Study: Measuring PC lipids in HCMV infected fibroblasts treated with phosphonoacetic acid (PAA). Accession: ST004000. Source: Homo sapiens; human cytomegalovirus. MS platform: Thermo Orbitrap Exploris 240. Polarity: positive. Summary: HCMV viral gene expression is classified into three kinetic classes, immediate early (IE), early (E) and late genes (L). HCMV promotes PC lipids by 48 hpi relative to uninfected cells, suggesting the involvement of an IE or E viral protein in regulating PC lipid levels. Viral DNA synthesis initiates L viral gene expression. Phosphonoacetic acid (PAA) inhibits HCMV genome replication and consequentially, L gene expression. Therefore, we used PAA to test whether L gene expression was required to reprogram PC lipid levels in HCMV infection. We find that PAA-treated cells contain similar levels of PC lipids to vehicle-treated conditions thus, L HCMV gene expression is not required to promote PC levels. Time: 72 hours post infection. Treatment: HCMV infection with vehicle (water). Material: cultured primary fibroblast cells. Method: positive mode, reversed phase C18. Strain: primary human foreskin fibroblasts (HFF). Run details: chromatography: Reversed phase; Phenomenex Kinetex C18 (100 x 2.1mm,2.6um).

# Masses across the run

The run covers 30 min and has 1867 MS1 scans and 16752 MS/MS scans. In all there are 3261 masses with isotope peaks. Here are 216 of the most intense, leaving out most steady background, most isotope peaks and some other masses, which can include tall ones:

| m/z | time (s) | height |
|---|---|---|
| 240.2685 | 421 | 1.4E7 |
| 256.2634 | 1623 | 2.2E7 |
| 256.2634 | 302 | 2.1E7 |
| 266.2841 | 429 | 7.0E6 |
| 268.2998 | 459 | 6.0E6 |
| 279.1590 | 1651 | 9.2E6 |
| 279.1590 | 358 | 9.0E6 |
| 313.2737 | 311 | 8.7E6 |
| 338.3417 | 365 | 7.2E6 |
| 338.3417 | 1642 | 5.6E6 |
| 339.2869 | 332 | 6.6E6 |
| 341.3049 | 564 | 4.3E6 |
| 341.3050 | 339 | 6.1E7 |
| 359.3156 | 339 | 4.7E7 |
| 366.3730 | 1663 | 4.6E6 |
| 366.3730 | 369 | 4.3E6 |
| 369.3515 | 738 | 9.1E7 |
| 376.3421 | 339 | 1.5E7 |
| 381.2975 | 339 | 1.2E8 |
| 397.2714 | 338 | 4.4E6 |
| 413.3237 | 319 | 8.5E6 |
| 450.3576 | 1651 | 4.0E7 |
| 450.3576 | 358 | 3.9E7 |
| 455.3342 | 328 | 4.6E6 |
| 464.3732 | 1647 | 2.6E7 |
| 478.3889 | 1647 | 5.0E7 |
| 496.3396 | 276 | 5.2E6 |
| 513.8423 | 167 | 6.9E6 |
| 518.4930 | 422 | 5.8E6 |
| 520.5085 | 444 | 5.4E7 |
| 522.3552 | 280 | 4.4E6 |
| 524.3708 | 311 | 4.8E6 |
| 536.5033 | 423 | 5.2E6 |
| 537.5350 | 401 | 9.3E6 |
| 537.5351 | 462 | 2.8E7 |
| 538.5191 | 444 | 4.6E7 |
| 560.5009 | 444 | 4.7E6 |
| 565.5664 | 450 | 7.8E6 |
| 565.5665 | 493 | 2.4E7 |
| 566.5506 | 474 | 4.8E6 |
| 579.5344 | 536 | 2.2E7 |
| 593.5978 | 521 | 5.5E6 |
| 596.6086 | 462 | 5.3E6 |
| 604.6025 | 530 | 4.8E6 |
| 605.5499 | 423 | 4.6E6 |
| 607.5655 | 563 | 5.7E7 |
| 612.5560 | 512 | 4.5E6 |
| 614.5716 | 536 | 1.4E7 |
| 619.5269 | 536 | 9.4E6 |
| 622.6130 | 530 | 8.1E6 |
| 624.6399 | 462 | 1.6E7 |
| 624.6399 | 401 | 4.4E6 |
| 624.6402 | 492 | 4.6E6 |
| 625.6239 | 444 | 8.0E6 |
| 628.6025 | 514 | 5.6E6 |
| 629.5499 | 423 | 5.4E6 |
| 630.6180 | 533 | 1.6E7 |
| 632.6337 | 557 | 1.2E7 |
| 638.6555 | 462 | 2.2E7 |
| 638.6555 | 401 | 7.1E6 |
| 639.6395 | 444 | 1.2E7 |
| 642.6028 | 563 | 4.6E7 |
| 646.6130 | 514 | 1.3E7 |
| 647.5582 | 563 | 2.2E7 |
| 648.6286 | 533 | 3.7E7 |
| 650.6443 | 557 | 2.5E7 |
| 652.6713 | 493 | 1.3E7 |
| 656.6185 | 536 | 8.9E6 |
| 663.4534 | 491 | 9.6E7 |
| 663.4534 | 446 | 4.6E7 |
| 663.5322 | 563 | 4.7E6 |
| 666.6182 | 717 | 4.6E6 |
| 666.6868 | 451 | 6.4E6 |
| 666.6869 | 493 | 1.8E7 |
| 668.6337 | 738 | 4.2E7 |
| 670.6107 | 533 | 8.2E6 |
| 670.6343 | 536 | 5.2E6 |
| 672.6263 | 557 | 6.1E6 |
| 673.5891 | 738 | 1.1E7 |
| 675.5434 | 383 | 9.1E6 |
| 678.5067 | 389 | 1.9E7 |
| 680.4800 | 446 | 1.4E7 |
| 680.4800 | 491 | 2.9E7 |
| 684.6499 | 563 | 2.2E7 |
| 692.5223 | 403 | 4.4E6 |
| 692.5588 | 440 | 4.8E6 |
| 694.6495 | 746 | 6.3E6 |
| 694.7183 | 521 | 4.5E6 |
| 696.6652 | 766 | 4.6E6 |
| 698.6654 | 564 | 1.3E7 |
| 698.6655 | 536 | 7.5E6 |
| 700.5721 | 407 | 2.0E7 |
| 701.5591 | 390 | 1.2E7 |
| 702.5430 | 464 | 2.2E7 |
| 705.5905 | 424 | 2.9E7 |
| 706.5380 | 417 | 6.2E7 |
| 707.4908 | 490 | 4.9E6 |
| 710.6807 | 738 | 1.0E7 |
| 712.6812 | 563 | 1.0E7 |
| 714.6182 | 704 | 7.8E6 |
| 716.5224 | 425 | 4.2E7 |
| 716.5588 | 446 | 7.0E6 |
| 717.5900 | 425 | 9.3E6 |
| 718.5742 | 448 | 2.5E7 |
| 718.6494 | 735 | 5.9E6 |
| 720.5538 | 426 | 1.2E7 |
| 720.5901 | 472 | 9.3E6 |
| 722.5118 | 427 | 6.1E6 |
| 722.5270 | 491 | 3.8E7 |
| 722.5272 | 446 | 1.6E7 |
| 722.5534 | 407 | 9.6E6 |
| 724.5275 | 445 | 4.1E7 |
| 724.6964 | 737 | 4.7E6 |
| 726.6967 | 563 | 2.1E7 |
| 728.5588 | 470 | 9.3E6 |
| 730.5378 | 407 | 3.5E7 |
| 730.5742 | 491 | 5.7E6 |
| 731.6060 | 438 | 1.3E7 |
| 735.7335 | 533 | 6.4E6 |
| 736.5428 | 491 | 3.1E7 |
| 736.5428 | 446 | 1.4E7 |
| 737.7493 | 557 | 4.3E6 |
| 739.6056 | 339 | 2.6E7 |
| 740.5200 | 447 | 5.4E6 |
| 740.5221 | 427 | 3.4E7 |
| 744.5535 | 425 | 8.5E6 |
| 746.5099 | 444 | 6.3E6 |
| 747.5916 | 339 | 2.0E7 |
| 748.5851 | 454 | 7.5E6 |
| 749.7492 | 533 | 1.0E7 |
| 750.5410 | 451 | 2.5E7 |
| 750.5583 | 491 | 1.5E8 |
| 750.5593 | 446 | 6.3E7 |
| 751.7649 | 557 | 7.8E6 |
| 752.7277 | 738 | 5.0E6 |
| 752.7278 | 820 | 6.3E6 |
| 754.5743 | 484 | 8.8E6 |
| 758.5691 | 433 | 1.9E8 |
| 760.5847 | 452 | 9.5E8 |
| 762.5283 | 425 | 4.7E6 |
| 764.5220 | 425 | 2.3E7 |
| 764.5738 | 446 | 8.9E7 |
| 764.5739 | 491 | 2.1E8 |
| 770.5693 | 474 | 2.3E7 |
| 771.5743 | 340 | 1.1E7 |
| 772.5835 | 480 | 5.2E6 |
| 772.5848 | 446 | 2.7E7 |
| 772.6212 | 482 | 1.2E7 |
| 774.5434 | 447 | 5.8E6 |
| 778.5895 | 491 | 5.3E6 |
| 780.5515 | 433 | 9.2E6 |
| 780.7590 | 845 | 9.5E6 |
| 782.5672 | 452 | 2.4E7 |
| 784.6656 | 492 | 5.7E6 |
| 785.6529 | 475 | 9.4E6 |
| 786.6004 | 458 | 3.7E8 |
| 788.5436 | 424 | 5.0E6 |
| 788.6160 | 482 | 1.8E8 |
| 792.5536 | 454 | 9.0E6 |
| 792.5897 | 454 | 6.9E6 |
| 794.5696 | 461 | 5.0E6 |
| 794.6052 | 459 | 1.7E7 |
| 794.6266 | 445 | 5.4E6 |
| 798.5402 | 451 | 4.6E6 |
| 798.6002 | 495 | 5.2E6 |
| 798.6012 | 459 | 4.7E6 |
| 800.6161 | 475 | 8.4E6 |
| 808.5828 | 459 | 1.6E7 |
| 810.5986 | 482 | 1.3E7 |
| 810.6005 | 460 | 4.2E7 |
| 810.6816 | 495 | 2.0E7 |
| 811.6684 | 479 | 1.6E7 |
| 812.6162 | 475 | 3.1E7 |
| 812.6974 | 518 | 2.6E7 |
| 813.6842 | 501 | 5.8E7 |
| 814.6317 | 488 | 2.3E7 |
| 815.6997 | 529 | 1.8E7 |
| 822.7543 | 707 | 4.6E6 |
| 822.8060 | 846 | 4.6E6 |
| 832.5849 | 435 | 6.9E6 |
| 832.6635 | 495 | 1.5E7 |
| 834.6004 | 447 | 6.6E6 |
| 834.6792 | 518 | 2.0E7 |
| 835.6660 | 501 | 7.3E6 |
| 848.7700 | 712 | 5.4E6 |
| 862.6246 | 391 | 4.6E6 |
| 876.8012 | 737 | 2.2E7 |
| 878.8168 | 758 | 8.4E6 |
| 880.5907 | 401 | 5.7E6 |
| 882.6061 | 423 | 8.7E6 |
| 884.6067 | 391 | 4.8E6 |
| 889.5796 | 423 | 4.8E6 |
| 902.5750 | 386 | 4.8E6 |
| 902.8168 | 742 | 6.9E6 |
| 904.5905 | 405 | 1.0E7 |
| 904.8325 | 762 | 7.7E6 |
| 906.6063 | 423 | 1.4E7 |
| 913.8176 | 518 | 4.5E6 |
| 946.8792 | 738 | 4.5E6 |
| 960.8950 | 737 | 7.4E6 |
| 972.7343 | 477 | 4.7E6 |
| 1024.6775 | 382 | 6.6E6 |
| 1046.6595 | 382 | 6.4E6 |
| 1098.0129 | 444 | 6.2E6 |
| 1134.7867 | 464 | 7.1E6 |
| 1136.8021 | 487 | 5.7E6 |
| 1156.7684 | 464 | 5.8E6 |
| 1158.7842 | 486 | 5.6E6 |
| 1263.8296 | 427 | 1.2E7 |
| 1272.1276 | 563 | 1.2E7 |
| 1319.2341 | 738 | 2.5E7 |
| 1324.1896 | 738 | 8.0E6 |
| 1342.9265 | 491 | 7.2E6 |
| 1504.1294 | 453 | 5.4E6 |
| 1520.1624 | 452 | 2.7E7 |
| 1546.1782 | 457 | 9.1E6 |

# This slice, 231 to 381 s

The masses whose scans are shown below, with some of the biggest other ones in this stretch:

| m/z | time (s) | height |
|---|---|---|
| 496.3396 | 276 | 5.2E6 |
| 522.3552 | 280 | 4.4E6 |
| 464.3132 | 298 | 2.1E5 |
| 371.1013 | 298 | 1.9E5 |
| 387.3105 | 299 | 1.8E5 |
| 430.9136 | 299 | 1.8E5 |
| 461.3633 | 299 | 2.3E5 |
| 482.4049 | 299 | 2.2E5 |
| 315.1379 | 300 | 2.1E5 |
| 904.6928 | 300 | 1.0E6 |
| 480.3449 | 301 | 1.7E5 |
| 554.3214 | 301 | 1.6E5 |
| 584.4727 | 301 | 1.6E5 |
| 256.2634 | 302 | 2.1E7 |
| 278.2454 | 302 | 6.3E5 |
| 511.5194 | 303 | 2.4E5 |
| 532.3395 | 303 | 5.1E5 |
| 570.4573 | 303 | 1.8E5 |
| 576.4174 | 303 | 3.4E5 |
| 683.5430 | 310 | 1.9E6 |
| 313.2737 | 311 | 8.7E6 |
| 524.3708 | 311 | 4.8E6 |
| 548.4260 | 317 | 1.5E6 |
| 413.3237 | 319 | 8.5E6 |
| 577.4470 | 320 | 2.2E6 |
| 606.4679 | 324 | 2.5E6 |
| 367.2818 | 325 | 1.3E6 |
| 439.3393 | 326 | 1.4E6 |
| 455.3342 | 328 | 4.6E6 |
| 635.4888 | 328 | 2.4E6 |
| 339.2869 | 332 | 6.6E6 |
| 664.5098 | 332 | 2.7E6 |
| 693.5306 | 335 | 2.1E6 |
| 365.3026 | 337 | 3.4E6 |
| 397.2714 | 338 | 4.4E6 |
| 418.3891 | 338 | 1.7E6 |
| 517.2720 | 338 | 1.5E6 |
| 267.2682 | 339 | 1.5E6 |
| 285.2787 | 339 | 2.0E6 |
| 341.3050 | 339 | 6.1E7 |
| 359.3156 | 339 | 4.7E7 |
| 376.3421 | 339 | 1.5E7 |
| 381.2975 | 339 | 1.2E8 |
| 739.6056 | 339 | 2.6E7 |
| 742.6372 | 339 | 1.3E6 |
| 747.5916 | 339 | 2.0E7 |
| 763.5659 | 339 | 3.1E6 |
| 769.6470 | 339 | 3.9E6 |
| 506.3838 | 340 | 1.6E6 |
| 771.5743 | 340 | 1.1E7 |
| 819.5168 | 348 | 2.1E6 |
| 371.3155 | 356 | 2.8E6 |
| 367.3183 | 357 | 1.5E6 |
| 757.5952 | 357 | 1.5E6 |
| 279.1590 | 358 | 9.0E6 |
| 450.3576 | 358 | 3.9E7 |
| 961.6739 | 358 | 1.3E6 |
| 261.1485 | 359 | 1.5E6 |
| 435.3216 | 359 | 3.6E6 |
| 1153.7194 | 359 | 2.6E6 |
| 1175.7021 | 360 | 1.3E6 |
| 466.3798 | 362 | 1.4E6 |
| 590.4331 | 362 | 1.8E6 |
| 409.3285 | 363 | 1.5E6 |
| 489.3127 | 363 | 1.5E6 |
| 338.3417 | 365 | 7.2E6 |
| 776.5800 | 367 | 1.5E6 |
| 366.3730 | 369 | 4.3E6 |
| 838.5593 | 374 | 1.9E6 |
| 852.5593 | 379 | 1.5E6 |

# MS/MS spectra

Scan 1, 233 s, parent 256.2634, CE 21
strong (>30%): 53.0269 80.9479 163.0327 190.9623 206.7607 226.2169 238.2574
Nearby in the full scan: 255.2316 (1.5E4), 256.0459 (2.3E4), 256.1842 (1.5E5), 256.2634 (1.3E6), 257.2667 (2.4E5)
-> Ion formula probably C16H34NO+. Much of the strong signal is not assigned to this ion.

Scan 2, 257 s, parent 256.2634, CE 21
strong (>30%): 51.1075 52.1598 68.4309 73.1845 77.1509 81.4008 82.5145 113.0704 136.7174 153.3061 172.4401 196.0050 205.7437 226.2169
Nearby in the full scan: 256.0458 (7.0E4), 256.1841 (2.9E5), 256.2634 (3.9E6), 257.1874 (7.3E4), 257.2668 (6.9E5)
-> Ion formula C16H34NO+; adduct and structure open. Much of the strong signal is not assigned to this ion.

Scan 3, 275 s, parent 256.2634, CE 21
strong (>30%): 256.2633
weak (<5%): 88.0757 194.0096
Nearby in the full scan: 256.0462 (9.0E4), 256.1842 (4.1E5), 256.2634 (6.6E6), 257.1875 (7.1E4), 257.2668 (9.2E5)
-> Ion formula C16H34NO+; adduct and structure open. This scan alone may not settle the call.

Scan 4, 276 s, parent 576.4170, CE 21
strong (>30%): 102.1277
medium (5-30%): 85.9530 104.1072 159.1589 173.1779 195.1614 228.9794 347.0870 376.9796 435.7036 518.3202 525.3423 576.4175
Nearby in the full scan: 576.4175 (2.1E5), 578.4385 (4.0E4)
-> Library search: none. No formula scored well.

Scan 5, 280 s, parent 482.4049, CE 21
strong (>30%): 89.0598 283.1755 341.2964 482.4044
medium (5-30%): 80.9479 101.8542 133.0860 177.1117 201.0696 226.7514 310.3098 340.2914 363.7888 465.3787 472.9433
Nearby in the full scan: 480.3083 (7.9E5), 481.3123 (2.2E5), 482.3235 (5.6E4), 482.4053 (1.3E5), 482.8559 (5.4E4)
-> Ion formula C25H56NO7+; adduct and structure open. This scan alone may not settle the call.

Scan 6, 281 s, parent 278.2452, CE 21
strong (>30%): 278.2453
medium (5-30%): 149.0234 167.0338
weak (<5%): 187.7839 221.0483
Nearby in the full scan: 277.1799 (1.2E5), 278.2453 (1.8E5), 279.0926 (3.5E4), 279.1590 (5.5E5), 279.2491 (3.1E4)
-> This mass peaks at the same time as that of scan 1, and together they fit one molecule, C16H33NO, as [M+H]+ there and [M+Na]+ here. So this ion is probably C16H33NNaO+.

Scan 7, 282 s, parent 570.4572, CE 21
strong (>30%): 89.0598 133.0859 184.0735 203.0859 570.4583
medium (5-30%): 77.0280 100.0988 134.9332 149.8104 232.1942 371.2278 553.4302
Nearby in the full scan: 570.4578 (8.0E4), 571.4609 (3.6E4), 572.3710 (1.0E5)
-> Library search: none. No formula scored well. Precursor loses NH3 to 553.4302.

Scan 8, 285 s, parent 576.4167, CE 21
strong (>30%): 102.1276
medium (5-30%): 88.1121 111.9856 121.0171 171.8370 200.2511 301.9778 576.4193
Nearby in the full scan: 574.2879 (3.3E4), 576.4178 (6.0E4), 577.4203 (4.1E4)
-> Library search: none. No formula scored well.

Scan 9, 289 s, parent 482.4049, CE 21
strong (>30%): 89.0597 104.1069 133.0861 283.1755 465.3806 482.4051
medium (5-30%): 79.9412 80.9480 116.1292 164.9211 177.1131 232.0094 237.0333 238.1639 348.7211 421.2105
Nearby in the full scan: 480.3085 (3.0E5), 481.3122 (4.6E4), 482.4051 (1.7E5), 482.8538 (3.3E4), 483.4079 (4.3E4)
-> Ion formula probably C25H56NO7+. Confidence 0.83.
Peak assignments:
482.4051 C25H56NO7+ precursor
283.1755 C12H27O7+
238.1639 C10H24NO5+

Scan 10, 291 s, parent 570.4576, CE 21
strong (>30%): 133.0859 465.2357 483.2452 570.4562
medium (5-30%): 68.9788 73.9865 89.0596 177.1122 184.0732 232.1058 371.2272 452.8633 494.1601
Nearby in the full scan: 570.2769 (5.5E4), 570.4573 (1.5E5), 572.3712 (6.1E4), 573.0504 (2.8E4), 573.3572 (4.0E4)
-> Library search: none. No formula scored well.

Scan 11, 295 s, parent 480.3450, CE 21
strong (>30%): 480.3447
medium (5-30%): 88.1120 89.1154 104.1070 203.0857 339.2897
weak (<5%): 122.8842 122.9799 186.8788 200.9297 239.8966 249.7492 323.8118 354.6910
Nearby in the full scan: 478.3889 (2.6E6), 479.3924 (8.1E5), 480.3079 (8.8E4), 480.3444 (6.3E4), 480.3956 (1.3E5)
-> Ion formula probably C24H51NO6P+. This scan alone may not settle the call. The spectrum may be mixed.

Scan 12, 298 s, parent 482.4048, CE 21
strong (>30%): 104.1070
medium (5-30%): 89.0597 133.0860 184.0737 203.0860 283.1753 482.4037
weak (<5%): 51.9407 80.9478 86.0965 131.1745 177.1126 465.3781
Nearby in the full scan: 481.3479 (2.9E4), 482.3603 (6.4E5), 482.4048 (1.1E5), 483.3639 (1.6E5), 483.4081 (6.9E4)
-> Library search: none. No formula scored well. The spectrum may be mixed.

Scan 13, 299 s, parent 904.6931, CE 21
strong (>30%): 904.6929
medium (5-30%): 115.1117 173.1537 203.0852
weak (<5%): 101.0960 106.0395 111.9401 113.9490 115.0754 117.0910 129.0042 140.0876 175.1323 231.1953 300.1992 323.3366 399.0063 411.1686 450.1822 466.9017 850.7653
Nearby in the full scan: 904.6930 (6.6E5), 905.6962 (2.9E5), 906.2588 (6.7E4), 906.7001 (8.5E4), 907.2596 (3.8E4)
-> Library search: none. No formula scored well.

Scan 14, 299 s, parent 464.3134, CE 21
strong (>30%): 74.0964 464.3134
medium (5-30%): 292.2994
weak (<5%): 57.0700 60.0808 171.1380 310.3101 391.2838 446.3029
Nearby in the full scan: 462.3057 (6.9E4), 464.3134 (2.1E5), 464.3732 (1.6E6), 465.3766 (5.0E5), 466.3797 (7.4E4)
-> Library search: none. Ranked ion formulas (unconfirmed): C23H47NO6P+ 0.93. Top candidate: [M+H]+ of C23H46NO6P. Under C23H47NO6P+: fragment formulas: 292.2994 C20H38N+, 74.0964 C4H12N+. The spectrum may be mixed.

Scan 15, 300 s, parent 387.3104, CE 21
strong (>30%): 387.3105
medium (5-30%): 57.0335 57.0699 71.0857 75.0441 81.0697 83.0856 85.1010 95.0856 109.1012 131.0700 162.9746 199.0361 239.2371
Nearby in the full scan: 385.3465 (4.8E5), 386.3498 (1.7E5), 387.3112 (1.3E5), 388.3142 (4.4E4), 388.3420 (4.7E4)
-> Likely formula C22H42O5 ([M+H]+, ion C22H43O5+). Confidence 0.83.
Peak assignments:
387.3105 C22H43O5+ precursor
239.2371 C16H31O+
131.0700 C6H11O3+
109.1012 C8H13+
95.0856 C7H11+
85.1010 C6H13+
83.0856 C6H11+
81.0697 C6H9+
75.0441 C3H7O2+
71.0857 C5H11+
57.0699 C4H9+
57.0335 C3H5O+

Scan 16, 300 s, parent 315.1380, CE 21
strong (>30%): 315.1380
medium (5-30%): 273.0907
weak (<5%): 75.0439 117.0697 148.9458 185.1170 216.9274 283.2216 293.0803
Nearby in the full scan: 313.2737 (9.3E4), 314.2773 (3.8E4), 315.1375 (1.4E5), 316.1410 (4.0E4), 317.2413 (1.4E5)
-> Ion formula probably C22H19O2+. This scan alone may not settle the call. Confidence 0.89.
Peak assignments:
315.1380 C22H19O2+ precursor
273.0907 C19H13O2+ (C3H6 lost)
117.0697 C9H9+
75.0439 C3H7O2+

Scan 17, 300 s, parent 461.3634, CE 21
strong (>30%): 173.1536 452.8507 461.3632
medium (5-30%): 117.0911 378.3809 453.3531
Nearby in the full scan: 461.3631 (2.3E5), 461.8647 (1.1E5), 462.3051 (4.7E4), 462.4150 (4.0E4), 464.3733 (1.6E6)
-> Ion formula probably C29H49O4+. This ion alone may not settle the call. Much of the strong signal is not assigned to this ion.

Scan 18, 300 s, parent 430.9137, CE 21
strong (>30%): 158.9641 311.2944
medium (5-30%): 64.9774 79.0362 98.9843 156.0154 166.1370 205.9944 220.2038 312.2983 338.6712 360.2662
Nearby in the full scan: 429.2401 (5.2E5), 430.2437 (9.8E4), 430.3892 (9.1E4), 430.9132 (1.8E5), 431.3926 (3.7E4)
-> Reads as salt cluster ion. Confidence 0.80. The spectrum may be mixed.

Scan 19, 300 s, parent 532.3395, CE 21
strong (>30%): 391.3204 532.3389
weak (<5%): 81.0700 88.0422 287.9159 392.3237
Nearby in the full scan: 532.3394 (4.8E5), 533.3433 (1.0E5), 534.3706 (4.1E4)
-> Fragments are those of a lysophosphatidylethanolamine. Mass fits LPE 22:3, C27H50NO7P, as [M+H]+.
Peak assignments:
532.3389 C27H51NO7P+ precursor
391.3204 C25H43O3+

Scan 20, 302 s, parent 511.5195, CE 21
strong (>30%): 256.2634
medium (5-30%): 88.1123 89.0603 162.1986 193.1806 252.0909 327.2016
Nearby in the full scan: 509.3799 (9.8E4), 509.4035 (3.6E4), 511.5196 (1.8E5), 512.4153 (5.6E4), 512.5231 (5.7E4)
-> This mass peaks at the same time as that of scan 1, and the two masses fit one molecule, C16H33NO, as [M+H]+ there and [2M+H]+ here. That would make the ion C32H67N2O2+.
Peak assignments:
256.2634 C16H34NO+
88.1123 C5H14N+

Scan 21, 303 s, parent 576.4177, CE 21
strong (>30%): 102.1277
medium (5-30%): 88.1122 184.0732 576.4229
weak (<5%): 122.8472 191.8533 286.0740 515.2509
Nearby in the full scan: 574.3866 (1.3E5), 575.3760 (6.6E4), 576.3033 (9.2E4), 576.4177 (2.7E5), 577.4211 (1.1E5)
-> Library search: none. No formula scored well.

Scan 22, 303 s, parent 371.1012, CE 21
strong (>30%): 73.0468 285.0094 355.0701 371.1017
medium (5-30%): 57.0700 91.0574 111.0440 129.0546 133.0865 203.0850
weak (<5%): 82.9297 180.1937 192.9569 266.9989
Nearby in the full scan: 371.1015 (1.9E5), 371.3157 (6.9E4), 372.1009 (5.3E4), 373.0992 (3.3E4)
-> Reads as siloxane background ion. Confidence 0.95.

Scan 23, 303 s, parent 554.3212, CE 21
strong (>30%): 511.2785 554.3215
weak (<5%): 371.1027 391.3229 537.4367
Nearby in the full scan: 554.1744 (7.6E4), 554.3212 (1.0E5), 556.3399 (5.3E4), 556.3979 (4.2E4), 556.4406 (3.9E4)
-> Elutes with scan 19, and the two masses fit one molecule, C27H50NO7P, as [M+H]+ there and [M+Na]+ here. A weak lead: LPE 22:3, C27H50NO7P, [M+Na]+. Confidence 0.51.
Peak assignments:
554.3215 C27H50NNaO7P+ precursor
511.2785 C25H45NaO7P+ (C2H5N lost)

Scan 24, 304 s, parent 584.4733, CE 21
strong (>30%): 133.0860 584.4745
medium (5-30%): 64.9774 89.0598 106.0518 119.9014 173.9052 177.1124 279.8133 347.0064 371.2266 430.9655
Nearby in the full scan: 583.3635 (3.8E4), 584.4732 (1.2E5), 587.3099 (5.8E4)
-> Tentatively CCCCCCCCCCCCCCOCCOCCOCCOCCOCCOCCOCCOCCO or a related isomer (C30H62O9, [M+NH4]+). This scan alone may not settle the call. Confidence 0.66.
Peak assignments:
584.4745 C30H66NO9+ precursor
371.2266 C16H35O9+
177.1124 C8H17O4+
133.0860 C6H13O3+
89.0598 C4H9O2+

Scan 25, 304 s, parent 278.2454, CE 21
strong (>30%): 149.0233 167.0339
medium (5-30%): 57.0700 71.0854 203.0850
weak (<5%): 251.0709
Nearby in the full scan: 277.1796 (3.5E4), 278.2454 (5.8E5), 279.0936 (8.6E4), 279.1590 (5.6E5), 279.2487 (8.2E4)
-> This mass peaks at the same time as that of scan 1, and together they fit one molecule, C16H33NO, as [M+H]+ there and [M+Na]+ here. From this scan alone: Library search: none. No formula scored well.

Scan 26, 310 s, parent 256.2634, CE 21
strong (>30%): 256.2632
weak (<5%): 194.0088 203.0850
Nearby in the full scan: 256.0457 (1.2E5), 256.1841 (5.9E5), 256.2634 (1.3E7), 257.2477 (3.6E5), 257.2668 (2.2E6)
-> Ion formula probably C16H34NO+. This ion alone may not settle the call.

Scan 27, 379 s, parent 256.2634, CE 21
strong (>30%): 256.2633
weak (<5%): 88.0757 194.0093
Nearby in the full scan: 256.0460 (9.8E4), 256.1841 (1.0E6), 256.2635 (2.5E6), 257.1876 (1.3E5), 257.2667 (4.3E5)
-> Ion formula C16H34NO+; adduct and structure open. This scan alone may not settle the call.

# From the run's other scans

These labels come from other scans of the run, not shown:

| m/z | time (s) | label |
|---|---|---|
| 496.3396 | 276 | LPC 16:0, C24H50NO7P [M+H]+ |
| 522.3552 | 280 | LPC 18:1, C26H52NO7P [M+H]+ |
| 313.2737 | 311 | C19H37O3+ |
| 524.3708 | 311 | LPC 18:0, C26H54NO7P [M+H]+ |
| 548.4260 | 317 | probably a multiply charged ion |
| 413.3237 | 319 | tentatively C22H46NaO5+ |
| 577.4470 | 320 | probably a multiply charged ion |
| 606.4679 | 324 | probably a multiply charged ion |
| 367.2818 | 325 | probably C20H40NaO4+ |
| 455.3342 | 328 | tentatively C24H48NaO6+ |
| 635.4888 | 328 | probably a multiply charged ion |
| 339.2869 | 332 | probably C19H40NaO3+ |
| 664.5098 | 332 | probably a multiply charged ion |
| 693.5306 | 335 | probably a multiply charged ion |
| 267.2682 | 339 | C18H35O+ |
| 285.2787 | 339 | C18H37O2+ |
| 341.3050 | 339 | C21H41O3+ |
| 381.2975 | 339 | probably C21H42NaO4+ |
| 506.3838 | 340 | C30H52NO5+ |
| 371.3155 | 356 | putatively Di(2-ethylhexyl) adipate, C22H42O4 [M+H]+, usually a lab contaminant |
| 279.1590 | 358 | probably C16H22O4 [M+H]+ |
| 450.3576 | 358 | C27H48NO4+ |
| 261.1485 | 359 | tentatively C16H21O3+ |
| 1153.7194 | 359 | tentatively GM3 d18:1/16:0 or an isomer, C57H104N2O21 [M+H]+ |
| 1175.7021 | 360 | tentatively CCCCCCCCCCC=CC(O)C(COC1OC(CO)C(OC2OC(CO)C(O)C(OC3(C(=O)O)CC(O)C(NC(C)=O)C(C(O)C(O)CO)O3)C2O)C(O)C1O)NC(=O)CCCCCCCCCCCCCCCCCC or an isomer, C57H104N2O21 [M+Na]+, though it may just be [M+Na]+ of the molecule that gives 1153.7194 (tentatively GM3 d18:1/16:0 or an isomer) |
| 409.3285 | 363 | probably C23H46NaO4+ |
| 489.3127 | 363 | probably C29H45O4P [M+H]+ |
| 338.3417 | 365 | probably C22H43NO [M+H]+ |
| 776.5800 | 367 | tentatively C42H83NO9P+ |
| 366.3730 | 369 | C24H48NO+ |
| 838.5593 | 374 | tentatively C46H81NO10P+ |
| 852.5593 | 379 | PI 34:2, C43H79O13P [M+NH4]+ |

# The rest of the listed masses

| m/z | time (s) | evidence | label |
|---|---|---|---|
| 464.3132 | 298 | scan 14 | no label |
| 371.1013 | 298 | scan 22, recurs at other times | probably a siloxane background ion (perhaps background, or a peak's tail) |
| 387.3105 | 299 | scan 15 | probably C22H42O5 [M+H]+ |
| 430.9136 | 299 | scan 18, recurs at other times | probably a salt cluster ion (perhaps background, or a peak's tail) |
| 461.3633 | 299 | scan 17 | tentatively C29H49O4+ (the spectrum may be mixed) |
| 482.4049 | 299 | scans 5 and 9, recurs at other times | probably C25H56NO7+ (perhaps background, or a peak's tail) |
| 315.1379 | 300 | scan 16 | tentatively C22H19O2+ |
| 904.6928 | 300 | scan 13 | no label |
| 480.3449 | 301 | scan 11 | tentatively C24H51NO6P+ (the spectrum may be mixed) |
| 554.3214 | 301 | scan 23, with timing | probably [M+Na]+ of the molecule that gives 532.3395 (LPE 22:3) |
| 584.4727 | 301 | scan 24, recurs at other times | tentatively CCCCCCCCCCCCCCOCCOCCOCCOCCOCCOCCOCCOCCO or an isomer, C30H62O9 [M+NH4]+, usually a lab contaminant (perhaps background, or a peak's tail) |
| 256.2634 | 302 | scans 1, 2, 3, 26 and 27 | tentatively C16H34NO+ (the spectrum may be mixed), which with 278.2454 and 511.5194 fits [M+H]+ of C16H33NO |
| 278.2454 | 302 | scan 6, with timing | probably [M+Na]+ of the molecule that gives 256.2634 (tentatively C16H33NO) |
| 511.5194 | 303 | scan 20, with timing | probably [2M+H]+ of the molecule that gives 256.2634 (tentatively C16H33NO) |
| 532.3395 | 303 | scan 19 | LPE 22:3, C27H50NO7P [M+H]+ |
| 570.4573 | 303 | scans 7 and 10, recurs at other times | no label (perhaps background, or a peak's tail) |
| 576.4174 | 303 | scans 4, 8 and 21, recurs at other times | no label (perhaps background, or a peak's tail) |
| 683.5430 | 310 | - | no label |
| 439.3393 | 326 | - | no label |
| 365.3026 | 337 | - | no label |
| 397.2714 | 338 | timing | probably [M+K]+ of the molecule that gives 381.2975 (C21H42O4) |
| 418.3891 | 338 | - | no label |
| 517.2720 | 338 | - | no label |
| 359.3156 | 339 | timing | probably [M+H]+ of the molecule that gives 381.2975 (C21H42O4) |
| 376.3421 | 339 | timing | probably [M+NH4]+ of the molecule that gives 381.2975 (C21H42O4) |
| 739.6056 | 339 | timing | probably [2M+Na]+ of the molecule that gives 381.2975 (C21H42O4) |
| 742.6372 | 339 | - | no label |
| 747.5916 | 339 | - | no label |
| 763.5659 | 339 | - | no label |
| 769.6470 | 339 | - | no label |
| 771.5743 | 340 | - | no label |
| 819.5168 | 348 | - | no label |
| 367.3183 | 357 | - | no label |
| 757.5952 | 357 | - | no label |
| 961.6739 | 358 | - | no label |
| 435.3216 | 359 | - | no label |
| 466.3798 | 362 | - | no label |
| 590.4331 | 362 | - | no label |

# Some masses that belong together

- At 302 s, 3 masses probably come from one molecule, C16H33NO: 256.2634 [M+H]+, 278.2454 [M+Na]+ and 511.5194 [2M+H]+.
- At 303 s, 2 masses probably come from one molecule, LPE 22:3 (C27H50NO7P): 532.3395 [M+H]+ and 554.3214 [M+Na]+.
- At 339 s, 5 masses probably come from one molecule, C21H42O4: 381.2975 [M+Na]+, 359.3156 [M+H]+, 376.3421 [M+NH4]+, 397.2714 [M+K]+ and 739.6056 [2M+Na]+.